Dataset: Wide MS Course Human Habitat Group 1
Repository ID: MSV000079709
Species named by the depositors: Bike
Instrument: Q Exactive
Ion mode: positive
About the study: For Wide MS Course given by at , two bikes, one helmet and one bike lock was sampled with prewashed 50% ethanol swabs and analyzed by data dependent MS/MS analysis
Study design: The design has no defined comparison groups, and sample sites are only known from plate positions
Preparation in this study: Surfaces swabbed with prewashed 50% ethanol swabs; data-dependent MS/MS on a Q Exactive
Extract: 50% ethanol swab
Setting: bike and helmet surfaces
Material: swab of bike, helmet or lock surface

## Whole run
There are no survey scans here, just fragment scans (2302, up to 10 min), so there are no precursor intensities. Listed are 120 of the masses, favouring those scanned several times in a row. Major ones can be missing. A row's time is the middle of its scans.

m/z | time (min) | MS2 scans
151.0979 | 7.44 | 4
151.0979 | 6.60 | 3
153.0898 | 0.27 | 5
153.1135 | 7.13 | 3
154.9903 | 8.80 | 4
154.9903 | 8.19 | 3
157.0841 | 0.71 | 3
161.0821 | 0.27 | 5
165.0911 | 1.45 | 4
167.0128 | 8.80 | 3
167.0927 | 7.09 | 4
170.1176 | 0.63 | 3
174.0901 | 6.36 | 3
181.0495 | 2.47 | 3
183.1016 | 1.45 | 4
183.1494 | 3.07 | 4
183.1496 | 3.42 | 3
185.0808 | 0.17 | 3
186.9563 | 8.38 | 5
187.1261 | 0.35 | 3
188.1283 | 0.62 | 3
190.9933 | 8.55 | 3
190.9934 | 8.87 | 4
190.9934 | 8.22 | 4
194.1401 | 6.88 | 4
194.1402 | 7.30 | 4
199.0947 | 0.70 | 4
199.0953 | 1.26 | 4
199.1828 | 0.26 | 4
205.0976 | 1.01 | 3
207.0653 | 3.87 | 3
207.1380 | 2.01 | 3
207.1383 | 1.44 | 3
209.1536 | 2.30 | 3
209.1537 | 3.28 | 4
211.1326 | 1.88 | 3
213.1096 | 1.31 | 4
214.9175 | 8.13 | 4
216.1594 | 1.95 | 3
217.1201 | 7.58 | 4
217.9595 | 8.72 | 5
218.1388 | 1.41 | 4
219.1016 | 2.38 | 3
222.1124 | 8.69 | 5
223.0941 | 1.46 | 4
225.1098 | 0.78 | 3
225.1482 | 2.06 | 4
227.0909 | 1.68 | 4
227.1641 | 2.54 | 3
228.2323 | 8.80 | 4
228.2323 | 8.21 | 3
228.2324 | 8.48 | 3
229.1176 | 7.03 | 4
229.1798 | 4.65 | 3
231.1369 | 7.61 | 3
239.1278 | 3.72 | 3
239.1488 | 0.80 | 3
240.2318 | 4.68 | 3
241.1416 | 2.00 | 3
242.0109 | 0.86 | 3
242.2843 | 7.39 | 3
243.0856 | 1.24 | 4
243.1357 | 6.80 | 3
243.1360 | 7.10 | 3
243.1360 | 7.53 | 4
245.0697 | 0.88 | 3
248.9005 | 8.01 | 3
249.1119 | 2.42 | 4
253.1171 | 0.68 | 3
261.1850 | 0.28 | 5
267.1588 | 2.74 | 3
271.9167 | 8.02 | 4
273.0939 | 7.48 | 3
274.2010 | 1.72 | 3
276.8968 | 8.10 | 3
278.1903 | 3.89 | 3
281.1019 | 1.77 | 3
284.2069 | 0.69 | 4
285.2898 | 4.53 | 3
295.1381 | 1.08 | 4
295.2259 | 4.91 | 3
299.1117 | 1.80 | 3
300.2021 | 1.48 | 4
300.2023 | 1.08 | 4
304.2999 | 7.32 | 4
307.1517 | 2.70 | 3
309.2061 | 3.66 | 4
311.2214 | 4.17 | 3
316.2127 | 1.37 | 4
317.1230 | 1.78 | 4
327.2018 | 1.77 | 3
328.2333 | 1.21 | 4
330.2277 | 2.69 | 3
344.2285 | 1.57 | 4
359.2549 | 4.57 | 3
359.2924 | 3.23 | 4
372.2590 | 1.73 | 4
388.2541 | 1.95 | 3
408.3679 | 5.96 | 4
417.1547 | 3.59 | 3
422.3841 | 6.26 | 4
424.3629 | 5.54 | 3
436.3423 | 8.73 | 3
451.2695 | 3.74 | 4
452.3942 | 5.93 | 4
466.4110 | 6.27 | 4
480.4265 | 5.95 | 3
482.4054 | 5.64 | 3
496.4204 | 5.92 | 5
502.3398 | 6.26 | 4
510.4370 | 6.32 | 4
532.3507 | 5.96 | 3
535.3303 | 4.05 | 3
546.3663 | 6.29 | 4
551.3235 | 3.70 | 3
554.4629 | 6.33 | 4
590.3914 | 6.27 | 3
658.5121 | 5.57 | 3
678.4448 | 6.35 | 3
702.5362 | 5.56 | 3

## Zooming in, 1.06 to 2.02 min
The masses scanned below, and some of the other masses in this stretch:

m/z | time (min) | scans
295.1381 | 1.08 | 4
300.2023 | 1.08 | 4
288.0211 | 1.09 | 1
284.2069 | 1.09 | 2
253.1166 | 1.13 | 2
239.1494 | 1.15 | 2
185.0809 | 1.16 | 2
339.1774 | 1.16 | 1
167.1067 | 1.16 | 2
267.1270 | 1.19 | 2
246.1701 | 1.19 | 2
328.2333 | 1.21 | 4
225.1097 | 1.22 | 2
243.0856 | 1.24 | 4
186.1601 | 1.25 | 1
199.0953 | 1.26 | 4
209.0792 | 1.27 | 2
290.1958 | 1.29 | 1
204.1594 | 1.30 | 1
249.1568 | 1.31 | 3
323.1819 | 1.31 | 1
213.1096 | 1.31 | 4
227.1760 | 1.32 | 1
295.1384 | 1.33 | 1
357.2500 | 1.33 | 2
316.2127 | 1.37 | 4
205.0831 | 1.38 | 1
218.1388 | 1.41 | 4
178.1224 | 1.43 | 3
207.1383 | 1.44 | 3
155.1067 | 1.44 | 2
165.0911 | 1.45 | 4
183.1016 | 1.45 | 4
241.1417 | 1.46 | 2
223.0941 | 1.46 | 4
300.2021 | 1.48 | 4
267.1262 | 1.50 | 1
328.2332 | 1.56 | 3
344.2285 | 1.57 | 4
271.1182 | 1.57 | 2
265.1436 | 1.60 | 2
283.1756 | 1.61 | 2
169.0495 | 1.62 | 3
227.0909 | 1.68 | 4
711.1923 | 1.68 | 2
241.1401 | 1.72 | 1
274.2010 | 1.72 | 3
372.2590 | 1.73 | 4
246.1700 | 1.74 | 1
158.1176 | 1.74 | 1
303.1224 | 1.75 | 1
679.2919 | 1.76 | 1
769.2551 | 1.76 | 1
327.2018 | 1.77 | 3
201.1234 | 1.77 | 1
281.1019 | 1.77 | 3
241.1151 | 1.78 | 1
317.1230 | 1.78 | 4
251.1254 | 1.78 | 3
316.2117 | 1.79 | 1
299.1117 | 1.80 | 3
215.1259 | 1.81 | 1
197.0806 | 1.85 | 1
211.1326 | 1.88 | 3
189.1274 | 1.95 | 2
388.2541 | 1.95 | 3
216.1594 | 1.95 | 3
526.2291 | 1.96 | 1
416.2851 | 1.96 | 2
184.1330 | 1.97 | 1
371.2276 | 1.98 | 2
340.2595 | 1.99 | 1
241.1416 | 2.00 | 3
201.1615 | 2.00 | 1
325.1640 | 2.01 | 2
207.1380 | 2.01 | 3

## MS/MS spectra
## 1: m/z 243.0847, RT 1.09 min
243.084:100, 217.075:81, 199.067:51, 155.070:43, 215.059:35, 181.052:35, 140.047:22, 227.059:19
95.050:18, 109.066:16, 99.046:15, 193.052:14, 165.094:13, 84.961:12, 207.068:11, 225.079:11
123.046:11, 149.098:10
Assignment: Fragments with one fitting formula: 95.050 C6H7O+.

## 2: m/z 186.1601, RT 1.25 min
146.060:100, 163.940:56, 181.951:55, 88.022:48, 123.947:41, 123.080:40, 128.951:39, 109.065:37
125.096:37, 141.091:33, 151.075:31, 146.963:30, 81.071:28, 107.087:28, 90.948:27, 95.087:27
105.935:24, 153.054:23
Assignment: Fragments with one fitting formula: 125.096 C8H13O+.

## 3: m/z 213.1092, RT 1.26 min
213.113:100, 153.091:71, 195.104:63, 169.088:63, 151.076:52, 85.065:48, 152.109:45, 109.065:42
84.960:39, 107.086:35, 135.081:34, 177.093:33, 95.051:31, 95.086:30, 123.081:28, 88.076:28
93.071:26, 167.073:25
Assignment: Fragments with one fitting formula: 85.065 C5H9O+.

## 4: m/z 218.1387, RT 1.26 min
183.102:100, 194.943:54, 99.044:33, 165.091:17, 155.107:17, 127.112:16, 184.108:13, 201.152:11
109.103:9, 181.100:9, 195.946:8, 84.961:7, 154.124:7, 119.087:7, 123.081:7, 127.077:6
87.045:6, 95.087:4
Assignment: Ion C10H20NO4+, likely [M+NH4]+ of C10H16O4; structure open. This scan alone may not settle the call. Estimated probability 0.92.
Annotated peaks:
- 99.044: C5H7O2+
- 123.081: C8H11O+
- 127.112: C8H15O+ (C2H5NO3 lost)
- 154.124: C9H16NO+ (CH2O2 + H2O lost)
- 155.107: C9H15O2+ (CH5NO2 lost)
- 165.091: C10H13O2+ (2 H2O + NH3 lost)
- 183.102: C10H15O3+ (H2O + NH3 lost)

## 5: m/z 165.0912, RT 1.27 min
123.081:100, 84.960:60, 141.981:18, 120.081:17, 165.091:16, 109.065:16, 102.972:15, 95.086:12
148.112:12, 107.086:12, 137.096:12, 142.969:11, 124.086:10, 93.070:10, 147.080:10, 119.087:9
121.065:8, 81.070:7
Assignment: Comes out with scan 4, and together they fit one molecule, C10H16O4, as [M+NH4]+ there and [M+H-2H2O]+ here. From this scan alone: Losses from the precursor: CO to 137.096, C2H2O to 123.081. Fragments with one fitting formula: 123.081 C8H11O+, 121.065 C8H9O+, 120.081 C8H10N+, 109.065 C7H9O+, 107.086 C8H11+, 95.086 C7H11+, 93.070 C7H9+, 81.070 C6H9+.

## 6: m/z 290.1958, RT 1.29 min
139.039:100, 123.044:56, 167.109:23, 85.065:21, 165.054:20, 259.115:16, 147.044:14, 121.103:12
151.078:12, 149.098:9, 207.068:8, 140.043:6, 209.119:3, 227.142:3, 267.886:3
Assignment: Best ion formula, uncertain: C14H28NO5+. The call may need more than this one scan. Estimated probability 0.60.
Annotated peaks:
- 85.065: C5H9O+
- 123.044: C7H7O2+
- 139.039: C7H7O3+
- 147.044: C9H7O2+

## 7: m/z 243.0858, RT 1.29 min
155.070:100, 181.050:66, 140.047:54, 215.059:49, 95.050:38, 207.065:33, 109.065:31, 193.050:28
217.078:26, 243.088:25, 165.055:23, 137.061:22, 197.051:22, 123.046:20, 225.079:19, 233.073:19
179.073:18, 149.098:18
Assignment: Losses from the precursor: 2 H2O to 207.065. Fragments with one fitting formula: 109.065 C7H9O+, 95.050 C6H7O+.

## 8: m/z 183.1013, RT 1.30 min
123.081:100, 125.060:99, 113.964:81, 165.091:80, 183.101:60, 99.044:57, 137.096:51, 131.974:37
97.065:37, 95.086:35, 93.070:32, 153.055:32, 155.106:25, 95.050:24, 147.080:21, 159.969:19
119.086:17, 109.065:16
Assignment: Comes out with scan 4, and the two masses fit one molecule, C10H16O4, as [M+NH4]+ there and [M+H-H2O]+ here. So this ion is probably C10H15O3+.
Annotated peaks:
- 93.070: C7H9+ (C3H6O3 lost)
- 95.050: C6H7O+ (C4H8O2 lost)
- 95.086: C7H11+ (C3H4O3 lost)
- 97.065: C6H9O+ (C4H6O2 lost)
- 99.044: C5H7O2+ (C5H8O lost)
- 109.065: C7H9O+ (C3H6O2 lost)
- 119.086: C9H11+ (CH2O2 + H2O lost)
- 123.081: C8H11O+ (C2H4O2 lost)
- 125.060: C7H9O2+ (C3H6O lost)
- 137.096: C9H13O+ (CH2O2 lost)
- 147.080: C10H11O+ (2 H2O lost)
- 153.055: C8H9O3+ (C2H6 lost)
- 155.106: C9H15O2+ (CO lost)
- 165.091: C10H13O2+ (H2O lost)
- 183.101: precursor

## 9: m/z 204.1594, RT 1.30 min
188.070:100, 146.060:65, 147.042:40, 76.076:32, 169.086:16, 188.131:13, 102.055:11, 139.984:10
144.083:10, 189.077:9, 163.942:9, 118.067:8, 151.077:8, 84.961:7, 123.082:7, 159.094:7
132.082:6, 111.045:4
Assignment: Best ion formula, uncertain: C10H22NO3+. This scan alone may not settle the call. Much of the strong signal is not assigned to this ion.

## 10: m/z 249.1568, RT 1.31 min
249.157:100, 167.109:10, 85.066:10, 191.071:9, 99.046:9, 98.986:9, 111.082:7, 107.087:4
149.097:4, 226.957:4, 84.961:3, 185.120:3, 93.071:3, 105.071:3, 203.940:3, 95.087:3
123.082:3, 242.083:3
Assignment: Best ion formula, uncertain: C12H22N2NaO2+. This scan alone may not settle the call.

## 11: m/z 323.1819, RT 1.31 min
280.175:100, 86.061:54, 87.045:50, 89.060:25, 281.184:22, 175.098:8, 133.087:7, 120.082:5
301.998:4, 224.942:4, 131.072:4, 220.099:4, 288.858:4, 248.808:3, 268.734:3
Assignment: Fragments with one fitting formula: 133.087 C6H13O3+, 89.060 C4H9O2+, 87.045 C4H7O2+.

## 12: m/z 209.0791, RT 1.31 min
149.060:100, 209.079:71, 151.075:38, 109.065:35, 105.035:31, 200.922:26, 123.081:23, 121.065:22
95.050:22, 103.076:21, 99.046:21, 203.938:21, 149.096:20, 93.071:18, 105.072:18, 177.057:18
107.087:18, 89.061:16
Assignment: Best ion formula, uncertain: C9H14NaO4+. The call may need more than this one scan.

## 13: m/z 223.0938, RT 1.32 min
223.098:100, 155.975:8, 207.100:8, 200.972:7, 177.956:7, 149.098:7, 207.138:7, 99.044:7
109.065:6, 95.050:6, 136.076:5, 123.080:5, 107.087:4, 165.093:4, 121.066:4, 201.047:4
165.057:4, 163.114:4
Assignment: Elutes with scan 4, and the two masses fit one molecule, C10H16O4, as [M+NH4]+ there and [M+Na]+ here. Going by this scan only: Fragments with one fitting formula: 109.065 C7H9O+, 99.044 C5H7O2+, 95.050 C6H7O+.

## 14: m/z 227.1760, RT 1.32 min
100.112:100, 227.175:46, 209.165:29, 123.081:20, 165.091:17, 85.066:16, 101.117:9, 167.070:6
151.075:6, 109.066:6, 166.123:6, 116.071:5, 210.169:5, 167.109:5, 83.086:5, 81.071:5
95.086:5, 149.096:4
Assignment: Ion C12H23N2O2+, likely [M+H]+ of C12H22N2O2; structure open. This scan alone may not settle the call. Estimated probability 0.73.
Possible structures for C12H22N2O2 [M+H]+ (probability):
- 1,8-diazacyclotetradecane-2,7-dione, O=C1CCCCC(=O)NCCCCCCN1 (0.31)
- none of these (0.69)
Annotated peaks:
- 83.086: C6H11+
- 95.086: C7H11+
- 100.112: C6H14N+
- 116.071: C5H10NO2+
- 123.081: C8H11O+
- 149.096: C10H13O+
- 166.123: C10H16NO+ (C2H7NO lost)
- 209.165: C12H21N2O+ (H2O lost)
- 227.175: precursor

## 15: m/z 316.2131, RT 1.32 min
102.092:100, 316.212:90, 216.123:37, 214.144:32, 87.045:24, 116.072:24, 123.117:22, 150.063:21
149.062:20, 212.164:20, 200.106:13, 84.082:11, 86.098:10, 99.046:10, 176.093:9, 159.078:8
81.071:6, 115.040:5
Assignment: Ion C16H30NO5+, likely [M+H]+ of C16H29NO5; structure open. This scan alone may not settle the call. Estimated probability 0.78.
Possible structures for C16H29NO5 [M+H]+ (probability):
- COC(=O)CCC(=O)OCCN1C(C)(C)CC(O)CC1(C)C (0.31)
- C=C(CC(=O)OC)OOCCN1C(C)(C)CC(O)CC1(C)C (0.21)
- none of these (0.48)
Annotated peaks:
- 81.071: C6H9+
- 87.045: C4H7O2+
- 102.092: C5H12NO+
- 123.117: C9H15+
- 212.164: C12H22NO2+
- 214.144: C11H20NO3+
- 216.123: C10H18NO4+
- 316.212: precursor

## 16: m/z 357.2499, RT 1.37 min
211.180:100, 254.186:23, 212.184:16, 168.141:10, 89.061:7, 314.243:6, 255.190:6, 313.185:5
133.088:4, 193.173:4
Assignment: Ranked ion formulas (unconfirmed): C17H33N4O4+ 0.15.

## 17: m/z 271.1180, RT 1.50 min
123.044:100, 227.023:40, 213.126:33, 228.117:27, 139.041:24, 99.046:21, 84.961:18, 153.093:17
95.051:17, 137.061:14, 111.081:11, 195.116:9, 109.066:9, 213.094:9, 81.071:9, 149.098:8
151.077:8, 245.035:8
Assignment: Fragments with one fitting formula: 123.044 C7H7O2+, 111.081 C7H11O+.

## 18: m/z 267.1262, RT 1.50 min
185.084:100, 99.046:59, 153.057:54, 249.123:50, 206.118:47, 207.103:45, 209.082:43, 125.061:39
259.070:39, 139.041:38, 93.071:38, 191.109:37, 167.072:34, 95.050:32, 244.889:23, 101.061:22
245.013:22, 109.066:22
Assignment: Fragments with one fitting formula: 109.066 C7H9O+.

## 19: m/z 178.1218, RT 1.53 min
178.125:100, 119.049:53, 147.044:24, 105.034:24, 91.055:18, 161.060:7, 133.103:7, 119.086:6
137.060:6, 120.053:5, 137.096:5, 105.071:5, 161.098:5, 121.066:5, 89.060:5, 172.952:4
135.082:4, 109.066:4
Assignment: Losses from the precursor: C3H9N to 119.049. Fragments with one fitting formula: 137.096 C9H13O+, 119.086 C9H11+, 91.055 C7H7+.

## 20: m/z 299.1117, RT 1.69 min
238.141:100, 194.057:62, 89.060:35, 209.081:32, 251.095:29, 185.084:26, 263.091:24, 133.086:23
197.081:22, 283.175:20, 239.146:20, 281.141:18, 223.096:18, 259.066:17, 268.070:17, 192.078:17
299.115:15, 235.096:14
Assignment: Ion C14H19O7+, likely [M+H]+ of C14H18O7; structure open.

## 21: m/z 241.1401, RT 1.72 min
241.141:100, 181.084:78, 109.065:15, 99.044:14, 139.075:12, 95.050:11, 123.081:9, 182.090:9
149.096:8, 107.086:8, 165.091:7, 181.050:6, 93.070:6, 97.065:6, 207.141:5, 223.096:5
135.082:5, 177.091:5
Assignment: Best ion formula, uncertain: C11H22NaO4+. Estimated probability 0.59.
Annotated peaks:
- 93.070: C7H9+
- 95.050: C6H7O+
- 97.065: C6H9O+
- 99.044: C5H7O2+
- 107.086: C8H11+
- 109.065: C7H9O+
- 123.081: C8H11O+
- 139.075: C8H11O2+
- 149.096: C10H13O+
- 181.084: C8H14NaO3+ (C3H8O lost)
- 241.141: precursor

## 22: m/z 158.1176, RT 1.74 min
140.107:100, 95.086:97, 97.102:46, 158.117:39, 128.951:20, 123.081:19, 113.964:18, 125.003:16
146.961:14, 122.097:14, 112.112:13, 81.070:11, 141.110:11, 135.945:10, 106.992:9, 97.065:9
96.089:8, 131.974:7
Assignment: Ion C8H16NO2+, likely [M+H]+ of C8H15NO2; structure open. Estimated probability 0.84.
Annotated peaks:
- 81.070: C6H9+ (C2H7NO2 lost)
- 95.086: C7H11+ (CH5NO2 lost)
- 97.065: C6H9O+ (C2H7NO lost)
- 97.102: C7H13+ (CH3NO2 lost)
- 112.112: C7H14N+ (CH2O2 lost)
- 122.097: C8H12N+ (2 H2O lost)
- 123.081: C8H11O+ (H2O + NH3 lost)
- 140.107: C8H14NO+ (H2O lost)
- 158.117: precursor

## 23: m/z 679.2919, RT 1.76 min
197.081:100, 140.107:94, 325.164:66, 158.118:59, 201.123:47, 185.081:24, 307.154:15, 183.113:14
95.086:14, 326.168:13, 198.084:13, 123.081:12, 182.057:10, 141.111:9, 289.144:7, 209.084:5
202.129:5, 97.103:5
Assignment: Ranked ion formulas (unconfirmed): C29H47N2O16+ 0.68. Assuming C29H47N2O16+: fragments: 325.164 C17H25O6+, 307.154 C17H23O5+, 289.144 C17H21O4+, 201.123 C9H17N2O3+, 197.081 C10H13O4+, 185.081 C9H13O4+, 183.113 C9H15N2O2+, 158.118 C8H16NO2+, 140.107 C8H14NO+, 123.081 C8H11O+, 95.086 C7H11+.

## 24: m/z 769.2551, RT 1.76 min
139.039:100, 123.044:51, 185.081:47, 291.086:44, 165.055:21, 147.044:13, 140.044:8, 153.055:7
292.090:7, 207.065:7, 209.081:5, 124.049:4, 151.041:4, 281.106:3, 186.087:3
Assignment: Best ion formula, uncertain: C35H45O19+. Estimated probability 0.67.
Annotated peaks:
- 123.044: C7H7O2+
- 139.039: C7H7O3+
- 147.044: C9H7O2+
- 153.055: C8H9O3+
- 165.055: C9H9O3+
- 185.081: C9H13O4+
- 207.065: C11H11O4+
- 209.081: C11H13O4+
- 291.086: C15H15O6+

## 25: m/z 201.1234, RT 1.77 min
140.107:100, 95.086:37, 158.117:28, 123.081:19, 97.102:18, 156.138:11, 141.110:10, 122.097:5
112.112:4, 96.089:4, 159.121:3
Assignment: The ion is C9H17N2O3+. This scan alone may not settle the call. Estimated probability 0.98.
Annotated peaks:
- 95.086: C7H11+
- 97.102: C7H13+
- 112.112: C7H14N+ (C2H3NO3 lost)
- 122.097: C8H12N+ (CH5NO3 lost)
- 123.081: C8H11O+ (CH6N2O2 lost)
- 140.107: C8H14NO+ (CH3NO2 lost)
- 158.117: C8H16NO2+ (HNCO lost)

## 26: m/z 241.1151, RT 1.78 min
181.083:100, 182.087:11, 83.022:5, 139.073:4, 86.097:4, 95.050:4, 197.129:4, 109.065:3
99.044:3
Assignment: Best ion formula, uncertain: C9H18N2NaO4+. Estimated probability 0.63.
Annotated peaks:
- 86.097: C5H12N+
- 95.050: C6H7O+
- 139.073: C6H12NaO2+
- 181.083: C8H14NaO3+ (CH4N2O lost)

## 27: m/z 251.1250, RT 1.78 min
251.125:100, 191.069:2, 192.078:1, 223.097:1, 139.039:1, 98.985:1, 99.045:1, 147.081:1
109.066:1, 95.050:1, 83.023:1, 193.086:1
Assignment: Best ion formula, uncertain: C12H20NaO4+.

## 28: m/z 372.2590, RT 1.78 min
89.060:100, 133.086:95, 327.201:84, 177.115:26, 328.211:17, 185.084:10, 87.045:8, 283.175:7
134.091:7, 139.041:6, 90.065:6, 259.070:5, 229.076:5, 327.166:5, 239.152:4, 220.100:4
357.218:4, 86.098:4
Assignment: Best ion formula, uncertain: C16H38NO8+. Estimated probability 0.87. Class: Organooxygen compounds.
Annotated peaks:
- 87.045: C4H7O2+
- 89.060: C4H9O2+
- 133.086: C6H13O3+
- 177.115: C11H15NO+•
- 283.175: C12H27O7+ (C4H11NO lost)
- 327.201: C14H31O8+ (C2H7N lost)

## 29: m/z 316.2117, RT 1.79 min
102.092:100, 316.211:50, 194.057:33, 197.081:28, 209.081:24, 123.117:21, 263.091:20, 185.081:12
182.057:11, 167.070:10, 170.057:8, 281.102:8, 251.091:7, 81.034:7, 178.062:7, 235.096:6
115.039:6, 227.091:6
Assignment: Ion C16H30NO5+, likely [M+H]+ of C16H29NO5; structure open. This scan alone may not settle the call. Estimated probability 0.85.
Possible structures for C16H29NO5 [M+H]+ (probability):
- COC(=O)CCC(=O)OCCN1C(C)(C)CC(O)CC1(C)C (0.09)
- CC1(C)CC(OC(=O)CCCC(=O)O)CC(C)(C)N1CCO (in silico) (0.03)
- none of these (0.88)
Annotated peaks:
- 81.034: C5H5O+
- 102.092: C5H12NO+
- 115.039: C5H7O3+
- 123.117: C9H15+
- 167.070: C9H11O3+
- 185.081: C9H13O4+
- 316.211: precursor

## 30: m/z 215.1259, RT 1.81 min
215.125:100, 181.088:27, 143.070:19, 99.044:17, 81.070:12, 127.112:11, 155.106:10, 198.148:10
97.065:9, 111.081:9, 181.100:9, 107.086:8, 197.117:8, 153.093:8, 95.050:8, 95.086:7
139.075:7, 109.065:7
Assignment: Unassigned.

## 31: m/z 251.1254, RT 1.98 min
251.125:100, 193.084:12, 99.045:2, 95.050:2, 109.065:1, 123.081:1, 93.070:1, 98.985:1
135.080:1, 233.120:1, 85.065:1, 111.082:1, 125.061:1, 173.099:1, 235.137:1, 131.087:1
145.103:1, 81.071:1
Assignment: The ion is C12H20NaO4+. Estimated probability 0.94.
Annotated peaks:
- 85.065: C5H9O+
- 93.070: C7H9+
- 95.050: C6H7O+
- 99.045: C5H7O2+
- 109.065: C7H9O+
- 123.081: C8H11O+
- 135.080: C9H11O+
- 193.084: C9H14NaO3+ (C3H6O lost)
- 251.125: precursor

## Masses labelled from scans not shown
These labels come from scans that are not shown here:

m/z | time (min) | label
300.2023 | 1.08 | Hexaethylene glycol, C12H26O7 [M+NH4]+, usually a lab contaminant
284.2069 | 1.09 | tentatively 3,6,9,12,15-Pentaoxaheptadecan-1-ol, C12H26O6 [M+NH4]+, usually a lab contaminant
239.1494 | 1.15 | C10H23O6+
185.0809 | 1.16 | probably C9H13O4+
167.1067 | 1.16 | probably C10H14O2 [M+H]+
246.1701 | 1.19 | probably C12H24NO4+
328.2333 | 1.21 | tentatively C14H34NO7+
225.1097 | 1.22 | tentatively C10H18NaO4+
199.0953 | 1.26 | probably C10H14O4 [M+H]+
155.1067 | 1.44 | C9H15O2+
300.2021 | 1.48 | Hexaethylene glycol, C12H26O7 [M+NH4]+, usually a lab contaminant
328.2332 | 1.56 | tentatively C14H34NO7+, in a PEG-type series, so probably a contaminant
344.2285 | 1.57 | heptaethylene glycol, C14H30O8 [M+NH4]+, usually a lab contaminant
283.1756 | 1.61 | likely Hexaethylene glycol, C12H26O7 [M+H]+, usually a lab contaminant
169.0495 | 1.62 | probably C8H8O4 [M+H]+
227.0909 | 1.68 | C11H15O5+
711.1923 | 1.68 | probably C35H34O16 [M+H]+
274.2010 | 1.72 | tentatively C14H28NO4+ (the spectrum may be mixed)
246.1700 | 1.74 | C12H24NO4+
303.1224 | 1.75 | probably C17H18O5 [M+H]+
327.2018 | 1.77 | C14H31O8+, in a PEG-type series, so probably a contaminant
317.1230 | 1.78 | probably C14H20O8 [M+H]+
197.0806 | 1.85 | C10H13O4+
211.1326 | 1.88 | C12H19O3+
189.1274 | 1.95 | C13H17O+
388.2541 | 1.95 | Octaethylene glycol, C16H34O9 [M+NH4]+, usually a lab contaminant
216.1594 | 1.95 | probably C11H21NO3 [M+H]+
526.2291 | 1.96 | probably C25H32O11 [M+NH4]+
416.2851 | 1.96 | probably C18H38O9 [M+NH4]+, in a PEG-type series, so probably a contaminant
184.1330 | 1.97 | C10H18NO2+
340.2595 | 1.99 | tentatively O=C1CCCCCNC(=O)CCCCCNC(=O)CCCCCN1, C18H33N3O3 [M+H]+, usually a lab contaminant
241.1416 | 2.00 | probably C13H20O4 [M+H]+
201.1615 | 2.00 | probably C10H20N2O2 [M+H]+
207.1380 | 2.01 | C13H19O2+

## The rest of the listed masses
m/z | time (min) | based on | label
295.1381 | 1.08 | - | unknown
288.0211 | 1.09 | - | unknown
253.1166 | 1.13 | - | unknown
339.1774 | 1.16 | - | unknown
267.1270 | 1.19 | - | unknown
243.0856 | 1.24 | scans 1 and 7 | unknown
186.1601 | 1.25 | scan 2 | unknown
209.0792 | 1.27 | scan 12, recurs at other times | tentatively C9H14NaO4+ (perhaps background, or a peak's tail)
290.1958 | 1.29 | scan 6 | tentatively C14H28NO5+
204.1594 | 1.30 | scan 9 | tentatively C10H22NO3+ (the spectrum may be mixed)
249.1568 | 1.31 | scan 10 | tentatively C12H22N2NaO2+
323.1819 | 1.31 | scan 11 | unknown
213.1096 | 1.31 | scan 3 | unknown
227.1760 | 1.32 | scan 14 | probably C12H22N2O2 [M+H]+
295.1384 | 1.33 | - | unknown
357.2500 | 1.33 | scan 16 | unknown
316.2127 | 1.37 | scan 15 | probably C16H29NO5 [M+H]+
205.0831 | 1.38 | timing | probably [M+Na]+ of the molecule that gives 183.1016 (C10H14O3)
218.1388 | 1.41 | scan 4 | probably C10H16O4 [M+NH4]+
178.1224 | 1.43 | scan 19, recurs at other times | unknown (perhaps background, or a peak's tail)
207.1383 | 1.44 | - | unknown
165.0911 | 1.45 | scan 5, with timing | probably [M+H-H2O]+ of the molecule that gives 183.1016 (C10H14O3)
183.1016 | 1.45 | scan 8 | probably C10H14O3 [M+H]+
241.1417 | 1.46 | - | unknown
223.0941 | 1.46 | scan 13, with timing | probably [M+Na]+ of the molecule that gives 218.1388 (C10H16O4)
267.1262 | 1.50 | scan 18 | unknown
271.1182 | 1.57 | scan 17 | unknown
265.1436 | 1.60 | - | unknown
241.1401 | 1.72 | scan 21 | tentatively C11H22NaO4+
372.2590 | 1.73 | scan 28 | tentatively C16H38NO8+, in a PEG-type series, so probably a contaminant
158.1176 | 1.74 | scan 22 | probably C8H15NO2 [M+H]+
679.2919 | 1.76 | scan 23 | unknown
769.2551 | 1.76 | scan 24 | tentatively C35H45O19+
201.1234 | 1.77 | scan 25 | probably C9H17N2O3+
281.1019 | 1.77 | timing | probably [M+H-2H2O]+ of the molecule that gives 317.1230 (C14H20O8)
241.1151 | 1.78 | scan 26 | tentatively C9H18N2NaO4+
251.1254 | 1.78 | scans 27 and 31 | tentatively C12H20NaO4+
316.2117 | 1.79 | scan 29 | probably C16H29NO5 [M+H]+
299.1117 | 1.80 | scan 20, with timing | probably [M+H-H2O]+ of the molecule that gives 317.1230 (C14H20O8)
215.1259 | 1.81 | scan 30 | unknown
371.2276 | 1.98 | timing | probably [M+H]+ of the molecule that gives 388.2541 (Octaethylene glycol), usually a lab contaminant
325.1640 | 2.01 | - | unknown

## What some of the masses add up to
- At 1.41 min, 2 masses probably come from one molecule, C10H16O4: 218.1388 [M+NH4]+ and 223.0941 [M+Na]+.
- At 1.45 min, 3 masses probably come from one molecule, C10H14O3: 183.1016 [M+H]+, 205.0831 [M+Na]+ and 165.0911 [M+H-H2O]+.
- At 1.78 min, 3 masses probably come from one molecule, C14H20O8: 317.1230 [M+H]+, 299.1117 [M+H-H2O]+ and 281.1019 [M+H-2H2O]+.
- At 1.95 min, 2 masses probably come from one molecule, Octaethylene glycol (C16H34O9), usually a lab contaminant: 388.2541 [M+NH4]+ and 371.2276 [M+H]+.